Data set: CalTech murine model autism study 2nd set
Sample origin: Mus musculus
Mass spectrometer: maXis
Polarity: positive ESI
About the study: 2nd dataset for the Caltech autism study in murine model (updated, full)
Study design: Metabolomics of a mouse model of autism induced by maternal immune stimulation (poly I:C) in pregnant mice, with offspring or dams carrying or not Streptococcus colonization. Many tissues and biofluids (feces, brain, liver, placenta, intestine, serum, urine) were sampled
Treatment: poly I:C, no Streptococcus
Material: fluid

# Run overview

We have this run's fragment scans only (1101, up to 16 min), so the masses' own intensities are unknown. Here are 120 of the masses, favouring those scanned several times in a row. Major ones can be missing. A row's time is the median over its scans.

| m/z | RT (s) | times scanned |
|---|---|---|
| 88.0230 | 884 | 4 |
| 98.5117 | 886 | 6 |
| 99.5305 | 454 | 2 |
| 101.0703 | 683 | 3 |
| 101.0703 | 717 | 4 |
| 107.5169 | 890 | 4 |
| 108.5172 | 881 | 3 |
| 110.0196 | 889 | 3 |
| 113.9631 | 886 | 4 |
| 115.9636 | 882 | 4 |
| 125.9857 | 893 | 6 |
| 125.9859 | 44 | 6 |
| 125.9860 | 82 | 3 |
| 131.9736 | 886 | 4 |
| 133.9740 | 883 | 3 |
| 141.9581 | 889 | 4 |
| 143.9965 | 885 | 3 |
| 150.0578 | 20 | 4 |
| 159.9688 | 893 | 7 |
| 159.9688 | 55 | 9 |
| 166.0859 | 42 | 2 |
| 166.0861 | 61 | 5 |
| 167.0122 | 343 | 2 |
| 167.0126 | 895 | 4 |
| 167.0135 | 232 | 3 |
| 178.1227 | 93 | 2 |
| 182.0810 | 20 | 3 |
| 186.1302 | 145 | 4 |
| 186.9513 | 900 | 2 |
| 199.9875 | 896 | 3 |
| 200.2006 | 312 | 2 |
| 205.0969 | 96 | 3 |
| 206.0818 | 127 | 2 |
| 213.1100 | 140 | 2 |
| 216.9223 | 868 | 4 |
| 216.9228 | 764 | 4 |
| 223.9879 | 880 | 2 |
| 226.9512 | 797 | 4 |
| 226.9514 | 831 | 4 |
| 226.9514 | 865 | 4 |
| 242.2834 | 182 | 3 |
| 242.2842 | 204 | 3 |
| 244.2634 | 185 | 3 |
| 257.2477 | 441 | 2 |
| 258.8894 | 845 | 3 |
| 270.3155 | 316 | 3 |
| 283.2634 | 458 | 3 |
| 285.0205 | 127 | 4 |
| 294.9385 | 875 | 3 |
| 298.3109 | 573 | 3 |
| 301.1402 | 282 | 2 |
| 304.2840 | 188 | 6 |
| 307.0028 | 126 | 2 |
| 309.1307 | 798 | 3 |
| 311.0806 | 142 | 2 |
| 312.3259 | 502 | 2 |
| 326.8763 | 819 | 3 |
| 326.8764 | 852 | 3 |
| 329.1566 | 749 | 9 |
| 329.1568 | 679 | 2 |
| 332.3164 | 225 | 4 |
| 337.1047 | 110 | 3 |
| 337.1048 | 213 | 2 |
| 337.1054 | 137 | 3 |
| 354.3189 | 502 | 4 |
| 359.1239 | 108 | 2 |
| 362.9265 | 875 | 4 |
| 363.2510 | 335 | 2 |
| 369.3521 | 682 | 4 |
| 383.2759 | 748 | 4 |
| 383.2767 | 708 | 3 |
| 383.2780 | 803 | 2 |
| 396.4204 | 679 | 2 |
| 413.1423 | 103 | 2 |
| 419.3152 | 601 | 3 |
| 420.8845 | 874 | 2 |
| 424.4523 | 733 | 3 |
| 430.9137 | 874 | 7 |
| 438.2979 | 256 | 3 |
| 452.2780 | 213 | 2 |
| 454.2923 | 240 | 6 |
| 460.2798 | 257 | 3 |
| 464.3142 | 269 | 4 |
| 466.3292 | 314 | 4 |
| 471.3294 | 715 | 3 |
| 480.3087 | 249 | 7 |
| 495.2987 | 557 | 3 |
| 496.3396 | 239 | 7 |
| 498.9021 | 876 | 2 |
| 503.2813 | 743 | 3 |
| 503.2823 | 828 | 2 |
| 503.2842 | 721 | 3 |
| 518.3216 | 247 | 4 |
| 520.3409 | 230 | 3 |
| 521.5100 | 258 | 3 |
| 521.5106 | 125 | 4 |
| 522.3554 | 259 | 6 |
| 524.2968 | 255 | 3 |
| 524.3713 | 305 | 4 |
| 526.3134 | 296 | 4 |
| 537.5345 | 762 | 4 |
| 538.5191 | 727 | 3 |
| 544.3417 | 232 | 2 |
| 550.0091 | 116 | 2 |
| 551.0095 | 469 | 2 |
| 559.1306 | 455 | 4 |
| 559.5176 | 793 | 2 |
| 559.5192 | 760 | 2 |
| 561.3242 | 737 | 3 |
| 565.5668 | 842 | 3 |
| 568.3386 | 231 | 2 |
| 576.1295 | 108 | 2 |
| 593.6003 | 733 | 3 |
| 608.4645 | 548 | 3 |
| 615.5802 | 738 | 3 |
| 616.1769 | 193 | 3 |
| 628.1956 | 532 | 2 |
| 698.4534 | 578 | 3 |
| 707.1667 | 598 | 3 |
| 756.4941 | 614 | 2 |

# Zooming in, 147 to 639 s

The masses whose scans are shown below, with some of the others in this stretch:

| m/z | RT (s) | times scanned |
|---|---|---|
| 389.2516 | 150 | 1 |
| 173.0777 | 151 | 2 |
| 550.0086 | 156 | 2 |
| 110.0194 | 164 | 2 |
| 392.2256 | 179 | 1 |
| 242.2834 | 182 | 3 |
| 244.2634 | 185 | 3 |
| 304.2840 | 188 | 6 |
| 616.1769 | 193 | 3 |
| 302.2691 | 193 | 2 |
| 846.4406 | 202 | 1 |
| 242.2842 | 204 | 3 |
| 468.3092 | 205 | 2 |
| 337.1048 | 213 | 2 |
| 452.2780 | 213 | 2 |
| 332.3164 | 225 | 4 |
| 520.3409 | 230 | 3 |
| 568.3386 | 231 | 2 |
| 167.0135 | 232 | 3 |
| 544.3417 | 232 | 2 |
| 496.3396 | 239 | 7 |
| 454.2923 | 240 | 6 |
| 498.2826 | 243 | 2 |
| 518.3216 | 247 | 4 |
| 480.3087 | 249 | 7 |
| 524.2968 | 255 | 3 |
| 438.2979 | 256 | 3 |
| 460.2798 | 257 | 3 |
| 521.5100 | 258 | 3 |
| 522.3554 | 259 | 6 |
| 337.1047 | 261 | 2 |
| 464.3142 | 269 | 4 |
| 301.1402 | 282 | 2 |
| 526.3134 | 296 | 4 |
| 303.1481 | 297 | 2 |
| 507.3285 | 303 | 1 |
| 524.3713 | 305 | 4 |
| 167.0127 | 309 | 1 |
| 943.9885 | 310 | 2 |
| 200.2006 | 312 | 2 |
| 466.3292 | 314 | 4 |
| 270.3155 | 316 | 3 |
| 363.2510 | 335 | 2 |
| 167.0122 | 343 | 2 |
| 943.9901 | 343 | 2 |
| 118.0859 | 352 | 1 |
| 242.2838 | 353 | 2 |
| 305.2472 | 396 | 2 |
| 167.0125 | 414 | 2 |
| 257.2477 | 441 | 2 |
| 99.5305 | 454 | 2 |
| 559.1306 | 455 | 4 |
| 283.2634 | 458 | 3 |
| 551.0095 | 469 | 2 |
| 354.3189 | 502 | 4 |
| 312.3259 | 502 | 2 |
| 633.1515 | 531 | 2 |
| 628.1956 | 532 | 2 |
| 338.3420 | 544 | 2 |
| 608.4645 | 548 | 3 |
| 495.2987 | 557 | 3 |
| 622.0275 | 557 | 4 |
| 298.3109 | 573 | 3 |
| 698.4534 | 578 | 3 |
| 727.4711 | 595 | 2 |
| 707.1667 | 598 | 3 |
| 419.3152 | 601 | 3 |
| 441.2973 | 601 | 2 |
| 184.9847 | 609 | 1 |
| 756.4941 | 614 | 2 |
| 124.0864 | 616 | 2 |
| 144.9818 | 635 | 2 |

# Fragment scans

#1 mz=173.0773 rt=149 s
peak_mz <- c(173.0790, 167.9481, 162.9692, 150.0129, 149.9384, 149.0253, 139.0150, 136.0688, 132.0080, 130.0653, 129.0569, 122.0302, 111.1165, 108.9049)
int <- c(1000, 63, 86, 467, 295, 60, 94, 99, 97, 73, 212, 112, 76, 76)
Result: Formula: undetermined. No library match.

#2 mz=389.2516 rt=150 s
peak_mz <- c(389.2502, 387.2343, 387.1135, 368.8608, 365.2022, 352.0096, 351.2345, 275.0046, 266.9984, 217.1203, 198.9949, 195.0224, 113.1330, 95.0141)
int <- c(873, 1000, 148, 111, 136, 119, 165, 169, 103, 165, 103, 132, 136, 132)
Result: Formula: undetermined. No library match.

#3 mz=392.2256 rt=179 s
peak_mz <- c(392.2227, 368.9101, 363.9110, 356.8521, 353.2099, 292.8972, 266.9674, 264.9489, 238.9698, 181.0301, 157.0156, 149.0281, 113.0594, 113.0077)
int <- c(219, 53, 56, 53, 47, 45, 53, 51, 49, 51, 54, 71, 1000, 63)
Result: Candidate ion formulas, none certain: C22H34NO3S+ 0.26. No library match.

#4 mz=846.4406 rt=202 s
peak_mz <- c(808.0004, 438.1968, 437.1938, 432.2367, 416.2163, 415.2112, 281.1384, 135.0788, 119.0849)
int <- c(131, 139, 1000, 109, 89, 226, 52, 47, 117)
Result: Ion formula probably C48H64NO12+. Another ion of the same compound would help confirm this. (p = 0.53).
Fragment ions:
  m/z 119.0849 C9H11+
  m/z 281.1384 C15H21O5+
  m/z 415.2112 C24H31O6+
  m/z 432.2367 C24H34NO6+

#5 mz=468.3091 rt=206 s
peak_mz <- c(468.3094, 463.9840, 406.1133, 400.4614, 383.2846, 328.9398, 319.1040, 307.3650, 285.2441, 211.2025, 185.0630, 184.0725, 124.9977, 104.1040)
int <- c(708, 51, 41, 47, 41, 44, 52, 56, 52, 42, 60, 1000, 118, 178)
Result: The ion is C22H47NO7P+. (p = 0.99).
Fragment ions:
  m/z 184.0725 C5H15NO4P+
  m/z 285.2441 C17H33O3+
  m/z 468.3094 C22H47NO7P+ (precursor)

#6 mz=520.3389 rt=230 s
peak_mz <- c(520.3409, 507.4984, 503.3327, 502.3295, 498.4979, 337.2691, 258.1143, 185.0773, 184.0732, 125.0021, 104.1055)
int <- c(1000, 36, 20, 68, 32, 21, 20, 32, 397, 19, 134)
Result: Tentatively the lipid LPC 18:2 (C26H50NO7P, [M+H]+). A better scan would help confirm this. (p = 0.54).
Fragment ions:
  m/z 184.0732 C5H15NO4P+
  m/z 258.1143 C15H16NO3+
  m/z 502.3295 C26H49NO6P+ (loss of H2O)
  m/z 520.3409 C26H51NO7P+ (precursor)

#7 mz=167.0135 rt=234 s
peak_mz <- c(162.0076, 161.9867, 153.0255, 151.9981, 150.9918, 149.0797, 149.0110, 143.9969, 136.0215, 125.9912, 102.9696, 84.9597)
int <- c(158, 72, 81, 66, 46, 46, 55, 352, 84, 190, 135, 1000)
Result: Reads as inorganic or metal-containing ion. (p = 0.80)

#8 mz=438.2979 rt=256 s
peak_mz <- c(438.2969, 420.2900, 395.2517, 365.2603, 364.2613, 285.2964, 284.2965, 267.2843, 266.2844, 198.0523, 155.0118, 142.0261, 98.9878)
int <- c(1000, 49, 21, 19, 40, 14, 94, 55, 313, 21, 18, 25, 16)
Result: [M+H]+ of C21H44NO6P. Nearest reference: LPE O-16:1; the fit is partial.
Fragment ions:
  m/z 142.0261 C2H9NO4P+
  m/z 198.0523 C5H13NO5P+
  m/z 266.2844 C18H36N+
  m/z 284.2965 C18H38NO+
  m/z 364.2613 C18H39NO4P+ (loss of C3H6O2)
  m/z 420.2900 C21H43NO5P+ (loss of H2O)
  m/z 438.2969 C21H45NO6P+ (precursor)

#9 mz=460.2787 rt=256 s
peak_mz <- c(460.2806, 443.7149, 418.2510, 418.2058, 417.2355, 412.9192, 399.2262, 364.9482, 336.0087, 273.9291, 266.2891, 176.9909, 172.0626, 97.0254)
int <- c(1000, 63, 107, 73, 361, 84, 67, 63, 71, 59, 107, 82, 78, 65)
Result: Appears at about the same time as scan 8, and the two masses fit one molecule, C21H44NO6P, as [M+H]+ there and [M+Na]+ here. The ion is then C21H44NNaO6P+.

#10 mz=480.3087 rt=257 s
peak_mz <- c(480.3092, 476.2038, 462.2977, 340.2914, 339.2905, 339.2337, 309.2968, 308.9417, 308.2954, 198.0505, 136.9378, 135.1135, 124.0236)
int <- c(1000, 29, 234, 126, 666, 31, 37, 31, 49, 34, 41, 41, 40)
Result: Level 3: LPE 18:1 | C23H46NO7P | [M+H]+. The chain is known only by its carbons and double bonds.
Fragment ions:
  m/z 308.2954 C20H38NO+
  m/z 339.2905 C21H39O3+
  m/z 462.2977 C23H45NO6P+ (loss of H2O)
  m/z 480.3092 C23H47NO7P+ (precursor)

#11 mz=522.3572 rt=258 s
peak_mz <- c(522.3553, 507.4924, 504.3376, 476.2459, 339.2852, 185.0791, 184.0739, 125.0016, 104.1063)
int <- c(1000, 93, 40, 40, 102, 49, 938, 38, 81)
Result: lysophosphatidylcholine; LPC 18:1; C26H52NO7P; [M+H]+. Double-bond position and branching are not determined.
Fragment ions:
  m/z 104.1063 C5H14NO+
  m/z 184.0739 C5H15NO4P+
  m/z 522.3553 C26H53NO7P+ (precursor)

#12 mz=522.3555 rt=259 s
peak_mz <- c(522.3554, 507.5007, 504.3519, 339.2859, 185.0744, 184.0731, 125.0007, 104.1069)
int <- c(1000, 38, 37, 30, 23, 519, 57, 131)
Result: [M+H]+ of LPC 18:1, C26H52NO7P (rule-based lipid annotation). Double-bond position and branching are not determined.
Fragment ions:
  m/z 104.1069 C5H14NO+
  m/z 125.0007 C2H6O4P+
  m/z 184.0731 C5H15NO4P+
  m/z 522.3554 C26H53NO7P+ (precursor)

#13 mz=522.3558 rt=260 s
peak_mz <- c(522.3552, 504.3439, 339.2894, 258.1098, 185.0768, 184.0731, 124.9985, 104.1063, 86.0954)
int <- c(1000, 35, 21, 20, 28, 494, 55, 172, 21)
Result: Lipid: LPC 18:1 (C26H52NO7P, [M+H]+). Double-bond position and branching are not determined.
Fragment ions:
  m/z 86.0954 C5H12N+
  m/z 104.1063 C5H14NO+
  m/z 184.0731 C5H15NO4P+
  m/z 258.1098 C8H21NO6P+
  m/z 339.2894 C21H39O3+
  m/z 504.3439 C26H51NO6P+ (loss of H2O)
  m/z 522.3552 C26H53NO7P+ (precursor)

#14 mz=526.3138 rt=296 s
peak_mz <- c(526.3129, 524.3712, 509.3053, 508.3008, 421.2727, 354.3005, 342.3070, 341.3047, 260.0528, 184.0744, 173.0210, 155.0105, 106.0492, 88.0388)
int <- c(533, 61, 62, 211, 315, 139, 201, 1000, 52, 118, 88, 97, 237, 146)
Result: [M+H]+ of LPS 18:0, C24H48NO9P. (p = 0.95).
Fragment ions:
  m/z 88.0388 C3H6NO2+
  m/z 106.0492 C3H8NO3+
  m/z 155.0105 C3H8O5P+
  m/z 173.0210 C3H10O6P+
  m/z 184.0744 C5H15NO4P+
  m/z 260.0528 C6H15NO8P+
  m/z 341.3047 C21H41O3+
  m/z 354.3005 C21H40NO3+
  m/z 421.2727 C21H42O6P+
  m/z 508.3008 C24H47NO8P+ (loss of H2O)
  m/z 526.3129 C24H49NO9P+ (precursor)

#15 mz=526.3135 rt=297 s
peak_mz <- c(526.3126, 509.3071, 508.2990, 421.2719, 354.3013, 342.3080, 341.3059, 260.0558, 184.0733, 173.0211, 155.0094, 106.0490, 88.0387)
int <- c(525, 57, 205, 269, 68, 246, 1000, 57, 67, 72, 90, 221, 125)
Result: [M+H]+ of LPS 18:0, C24H48NO9P. (p = 0.95).
Fragment ions:
  m/z 88.0387 C3H6NO2+
  m/z 106.0490 C3H8NO3+
  m/z 155.0094 C3H8O5P+
  m/z 173.0211 C3H10O6P+
  m/z 184.0733 C5H15NO4P+
  m/z 341.3059 C21H41O3+
  m/z 354.3013 C21H40NO3+
  m/z 421.2719 C21H42O6P+
  m/z 526.3126 C24H49NO9P+ (precursor)

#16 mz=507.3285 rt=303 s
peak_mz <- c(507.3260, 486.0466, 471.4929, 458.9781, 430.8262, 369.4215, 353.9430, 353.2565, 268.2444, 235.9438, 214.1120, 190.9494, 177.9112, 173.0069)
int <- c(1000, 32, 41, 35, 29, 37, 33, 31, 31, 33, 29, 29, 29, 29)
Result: Ion formula probably C27H48NaO7+. Another ion of the same compound would help confirm this.

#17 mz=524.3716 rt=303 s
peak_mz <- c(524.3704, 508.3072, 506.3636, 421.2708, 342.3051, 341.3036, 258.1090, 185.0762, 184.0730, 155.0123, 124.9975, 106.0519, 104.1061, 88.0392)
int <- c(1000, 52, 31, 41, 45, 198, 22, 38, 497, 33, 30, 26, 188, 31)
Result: LPC 18:0, C26H54NO7P, [M+H]+; lysophosphatidylcholine by its class-specific fragments.
Fragment ions:
  m/z 88.0392 C3H6NO2+
  m/z 104.1061 C5H14NO+
  m/z 184.0730 C5H15NO4P+
  m/z 258.1090 C8H21NO6P+
  m/z 341.3036 C21H41O3+
  m/z 421.2708 C21H42O6P+
  m/z 506.3636 C26H53NO6P+ (loss of H2O)
  m/z 524.3704 C26H55NO7P+ (precursor)

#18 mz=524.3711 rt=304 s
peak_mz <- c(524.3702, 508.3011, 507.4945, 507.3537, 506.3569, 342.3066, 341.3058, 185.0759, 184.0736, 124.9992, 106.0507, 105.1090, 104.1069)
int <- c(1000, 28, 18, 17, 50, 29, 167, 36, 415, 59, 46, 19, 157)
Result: Fragments are those of a lysophosphatidylcholine. Mass fits LPC 18:0, C26H54NO7P, as [M+H]+.
Fragment ions:
  m/z 104.1069 C5H14NO+
  m/z 106.0507 C3H8NO3+
  m/z 124.9992 C2H6O4P+
  m/z 184.0736 C5H15NO4P+
  m/z 341.3058 C21H41O3+
  m/z 524.3702 C26H55NO7P+ (precursor)

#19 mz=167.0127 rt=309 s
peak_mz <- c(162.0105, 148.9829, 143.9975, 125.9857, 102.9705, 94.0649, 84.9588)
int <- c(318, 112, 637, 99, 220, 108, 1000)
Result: Reads as inorganic or metal-containing ion. (p = 0.80)

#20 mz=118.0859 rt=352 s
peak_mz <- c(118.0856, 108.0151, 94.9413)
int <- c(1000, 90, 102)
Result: Ion formula probably C5H12NO2+.

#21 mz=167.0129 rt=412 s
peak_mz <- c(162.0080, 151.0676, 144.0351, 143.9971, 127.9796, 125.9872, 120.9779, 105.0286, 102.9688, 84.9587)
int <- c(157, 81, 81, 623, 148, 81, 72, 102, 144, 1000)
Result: Reads as inorganic or metal-containing ion. (p = 0.80)

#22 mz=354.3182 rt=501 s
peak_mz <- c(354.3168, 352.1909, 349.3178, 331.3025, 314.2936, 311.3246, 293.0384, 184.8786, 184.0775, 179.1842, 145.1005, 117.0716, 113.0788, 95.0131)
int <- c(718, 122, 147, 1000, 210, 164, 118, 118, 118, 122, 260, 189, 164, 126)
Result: Formula: undetermined. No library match.

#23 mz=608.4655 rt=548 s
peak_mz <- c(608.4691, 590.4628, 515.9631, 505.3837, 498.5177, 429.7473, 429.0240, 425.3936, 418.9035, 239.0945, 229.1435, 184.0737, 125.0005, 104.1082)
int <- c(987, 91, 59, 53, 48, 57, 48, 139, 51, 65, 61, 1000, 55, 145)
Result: LPC 24:0, C32H66NO7P, [M+H]+; lysophosphatidylcholine by its class-specific fragments. The spectrum gives chain length, not branching or attachment site.
Fragment ions:
  m/z 104.1082 C5H14NO+
  m/z 125.0005 C2H6O4P+
  m/z 184.0737 C5H15NO4P+
  m/z 229.1435 C12H21O4+
  m/z 505.3837 C31H54O3P+
  m/z 608.4691 C32H67NO7P+ (precursor)

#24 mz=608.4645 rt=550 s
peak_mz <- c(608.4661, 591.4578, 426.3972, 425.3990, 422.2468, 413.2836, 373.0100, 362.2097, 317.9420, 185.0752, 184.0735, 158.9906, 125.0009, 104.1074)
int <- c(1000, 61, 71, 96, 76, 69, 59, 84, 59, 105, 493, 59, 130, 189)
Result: Fragments are those of a lysophosphatidylcholine. Mass fits LPC 24:0, C32H66NO7P, as [M+H]+.
Fragment ions:
  m/z 104.1074 C5H14NO+
  m/z 125.0009 C2H6O4P+
  m/z 184.0735 C5H15NO4P+
  m/z 425.3990 C27H53O3+
  m/z 426.3972 C26H52NO3+
  m/z 608.4661 C32H67NO7P+ (precursor)

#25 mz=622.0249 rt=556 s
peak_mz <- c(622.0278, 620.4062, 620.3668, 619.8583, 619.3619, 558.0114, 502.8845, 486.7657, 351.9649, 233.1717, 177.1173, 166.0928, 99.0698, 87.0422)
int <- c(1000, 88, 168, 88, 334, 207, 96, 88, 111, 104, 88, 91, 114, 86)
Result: Neutral losses: CH2O2 + H2O to 558.0114. Formula: undetermined. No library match.

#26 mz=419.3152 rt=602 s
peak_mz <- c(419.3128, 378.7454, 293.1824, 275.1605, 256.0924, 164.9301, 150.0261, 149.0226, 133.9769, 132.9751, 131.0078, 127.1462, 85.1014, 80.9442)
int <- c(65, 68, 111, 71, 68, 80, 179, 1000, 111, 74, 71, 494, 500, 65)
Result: Ion C26H43O4+, likely [M+H]+ of C26H42O4; structure open. (p = 0.74).
Possible structures for C26H42O4 [M+H]+ (probability):
  Diisononyl phthalate, CC(C)CCCCCCOC(=O)c1ccccc1C(=O)OCCCCCCC(C)C (11%)
  not listed (89%)
Fragment ions:
  m/z 85.1014 C6H13+
  m/z 149.0226 C8H5O3+
  m/z 419.3128 C26H43O4+ (precursor)

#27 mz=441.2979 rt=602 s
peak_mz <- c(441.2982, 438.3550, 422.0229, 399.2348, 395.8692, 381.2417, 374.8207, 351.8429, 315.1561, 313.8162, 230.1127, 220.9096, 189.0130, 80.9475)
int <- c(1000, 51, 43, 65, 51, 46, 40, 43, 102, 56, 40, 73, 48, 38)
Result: Comes out with scan 26, and the two masses fit one molecule, C26H42O4, as [M+H]+ there and [M+Na]+ here. Tentatively Diisononyl phthalate, CC(C)CCCCCCOC(=O)c1ccccc1C(=O)OCCCCCCC(C)C or a related isomer (C26H42O4, [M+Na]+).

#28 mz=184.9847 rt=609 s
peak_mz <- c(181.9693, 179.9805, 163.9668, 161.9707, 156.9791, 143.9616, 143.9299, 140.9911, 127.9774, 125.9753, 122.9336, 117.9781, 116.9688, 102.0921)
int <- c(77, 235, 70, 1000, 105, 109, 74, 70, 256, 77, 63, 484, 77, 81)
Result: Reads as inorganic or metal-containing ion. (p = 0.80)

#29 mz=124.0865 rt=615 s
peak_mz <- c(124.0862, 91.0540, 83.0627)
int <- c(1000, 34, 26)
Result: The ion is C6H10N3+. A better scan would help confirm this.

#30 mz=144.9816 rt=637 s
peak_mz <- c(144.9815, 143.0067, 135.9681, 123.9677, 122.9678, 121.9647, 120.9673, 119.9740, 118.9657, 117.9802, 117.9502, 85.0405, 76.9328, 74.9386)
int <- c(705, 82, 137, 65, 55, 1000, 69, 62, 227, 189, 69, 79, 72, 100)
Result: Reads as inorganic or metal-containing ion. (p = 0.80)

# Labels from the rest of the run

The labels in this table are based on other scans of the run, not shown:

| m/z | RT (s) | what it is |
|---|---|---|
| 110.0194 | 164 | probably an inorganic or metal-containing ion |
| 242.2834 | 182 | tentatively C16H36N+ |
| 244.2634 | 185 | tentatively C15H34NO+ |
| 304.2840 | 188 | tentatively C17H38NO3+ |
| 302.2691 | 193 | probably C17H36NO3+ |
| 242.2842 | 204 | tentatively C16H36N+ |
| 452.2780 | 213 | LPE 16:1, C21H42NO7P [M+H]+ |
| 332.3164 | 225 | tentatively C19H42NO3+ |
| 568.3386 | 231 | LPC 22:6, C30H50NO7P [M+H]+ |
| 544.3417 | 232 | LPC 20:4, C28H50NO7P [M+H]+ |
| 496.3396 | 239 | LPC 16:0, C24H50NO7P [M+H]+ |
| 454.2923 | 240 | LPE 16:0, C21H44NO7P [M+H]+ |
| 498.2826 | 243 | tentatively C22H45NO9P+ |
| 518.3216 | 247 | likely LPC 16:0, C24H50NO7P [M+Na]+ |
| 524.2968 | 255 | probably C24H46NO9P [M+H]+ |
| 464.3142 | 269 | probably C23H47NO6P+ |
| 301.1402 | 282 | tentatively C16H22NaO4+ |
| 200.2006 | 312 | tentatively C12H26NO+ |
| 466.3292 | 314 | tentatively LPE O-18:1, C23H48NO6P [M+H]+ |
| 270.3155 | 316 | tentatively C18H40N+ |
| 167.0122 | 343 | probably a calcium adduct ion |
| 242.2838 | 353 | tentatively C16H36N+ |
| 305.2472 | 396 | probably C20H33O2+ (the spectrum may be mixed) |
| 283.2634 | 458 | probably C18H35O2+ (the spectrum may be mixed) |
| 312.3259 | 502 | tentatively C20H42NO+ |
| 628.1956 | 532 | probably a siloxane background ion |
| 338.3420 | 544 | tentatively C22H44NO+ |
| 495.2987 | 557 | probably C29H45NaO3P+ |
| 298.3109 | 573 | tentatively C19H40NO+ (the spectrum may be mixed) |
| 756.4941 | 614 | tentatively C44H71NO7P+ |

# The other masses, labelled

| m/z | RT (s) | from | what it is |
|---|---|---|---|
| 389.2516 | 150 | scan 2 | unknown |
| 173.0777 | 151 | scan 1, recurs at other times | unknown (perhaps background, or a peak's tail) |
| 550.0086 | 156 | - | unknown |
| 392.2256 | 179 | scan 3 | unknown |
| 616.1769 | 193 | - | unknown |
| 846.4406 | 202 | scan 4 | tentatively C48H64NO12+ |
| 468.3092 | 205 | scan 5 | C22H47NO7P+ |
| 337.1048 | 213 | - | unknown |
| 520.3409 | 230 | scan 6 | tentatively LPC 18:2, C26H50NO7P [M+H]+ |
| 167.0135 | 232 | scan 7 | probably an inorganic or metal-containing ion |
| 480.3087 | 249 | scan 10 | LPE 18:1, C23H46NO7P [M+H]+ |
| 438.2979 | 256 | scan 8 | tentatively LPE O-16:1 or an isomer, C21H44NO6P [M+H]+ |
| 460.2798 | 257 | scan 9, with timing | probably [M+Na]+ of the molecule that gives 438.2979 (tentatively LPE O-16:1 or an isomer) |
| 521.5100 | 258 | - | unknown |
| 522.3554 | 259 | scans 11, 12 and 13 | LPC 18:1, C26H52NO7P [M+H]+ |
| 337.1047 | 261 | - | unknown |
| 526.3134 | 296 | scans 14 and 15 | LPS 18:0, C24H48NO9P [M+H]+ |
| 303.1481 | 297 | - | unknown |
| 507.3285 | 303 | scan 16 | tentatively C27H48NaO7+ |
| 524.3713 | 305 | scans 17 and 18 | LPC 18:0, C26H54NO7P [M+H]+ |
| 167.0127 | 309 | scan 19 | probably an inorganic or metal-containing ion |
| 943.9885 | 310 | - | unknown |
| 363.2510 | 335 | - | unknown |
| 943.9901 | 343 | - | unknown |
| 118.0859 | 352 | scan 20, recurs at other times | tentatively C5H12NO2+ (perhaps background, or a peak's tail) |
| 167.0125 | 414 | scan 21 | probably an inorganic or metal-containing ion |
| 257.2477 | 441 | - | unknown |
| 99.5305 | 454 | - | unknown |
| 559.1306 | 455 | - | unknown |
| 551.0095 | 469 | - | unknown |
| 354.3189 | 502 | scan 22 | unknown |
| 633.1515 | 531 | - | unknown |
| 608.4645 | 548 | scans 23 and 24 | LPC 24:0, C32H66NO7P [M+H]+ |
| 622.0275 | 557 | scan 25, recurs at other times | unknown (perhaps background, or a peak's tail) |
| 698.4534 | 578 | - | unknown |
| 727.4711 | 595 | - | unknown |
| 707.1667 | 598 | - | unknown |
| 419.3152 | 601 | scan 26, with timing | probably [M+H]+ of the molecule that gives 441.2973 (tentatively Diisononyl phthalate or an isomer), usually a lab contaminant |
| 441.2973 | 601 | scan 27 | tentatively Diisononyl phthalate or an isomer, C26H42O4 [M+Na]+, usually a lab contaminant |
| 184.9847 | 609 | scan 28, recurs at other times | probably an inorganic or metal-containing ion (perhaps background, or a peak's tail) |
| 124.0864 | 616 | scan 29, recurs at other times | probably C6H10N3+ (perhaps background, or a peak's tail) |
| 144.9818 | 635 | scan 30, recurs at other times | probably an inorganic or metal-containing ion (perhaps background, or a peak's tail) |

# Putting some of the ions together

- At 256 s, 2 masses probably come from one molecule, tentatively LPE O-16:1 or an isomer (C21H44NO6P): 438.2979 [M+H]+ and 460.2798 [M+Na]+.
- At 601 s, 2 masses probably come from one molecule, tentatively Diisononyl phthalate or an isomer (C26H42O4), usually a lab contaminant: 441.2973 [M+Na]+ and 419.3152 [M+H]+.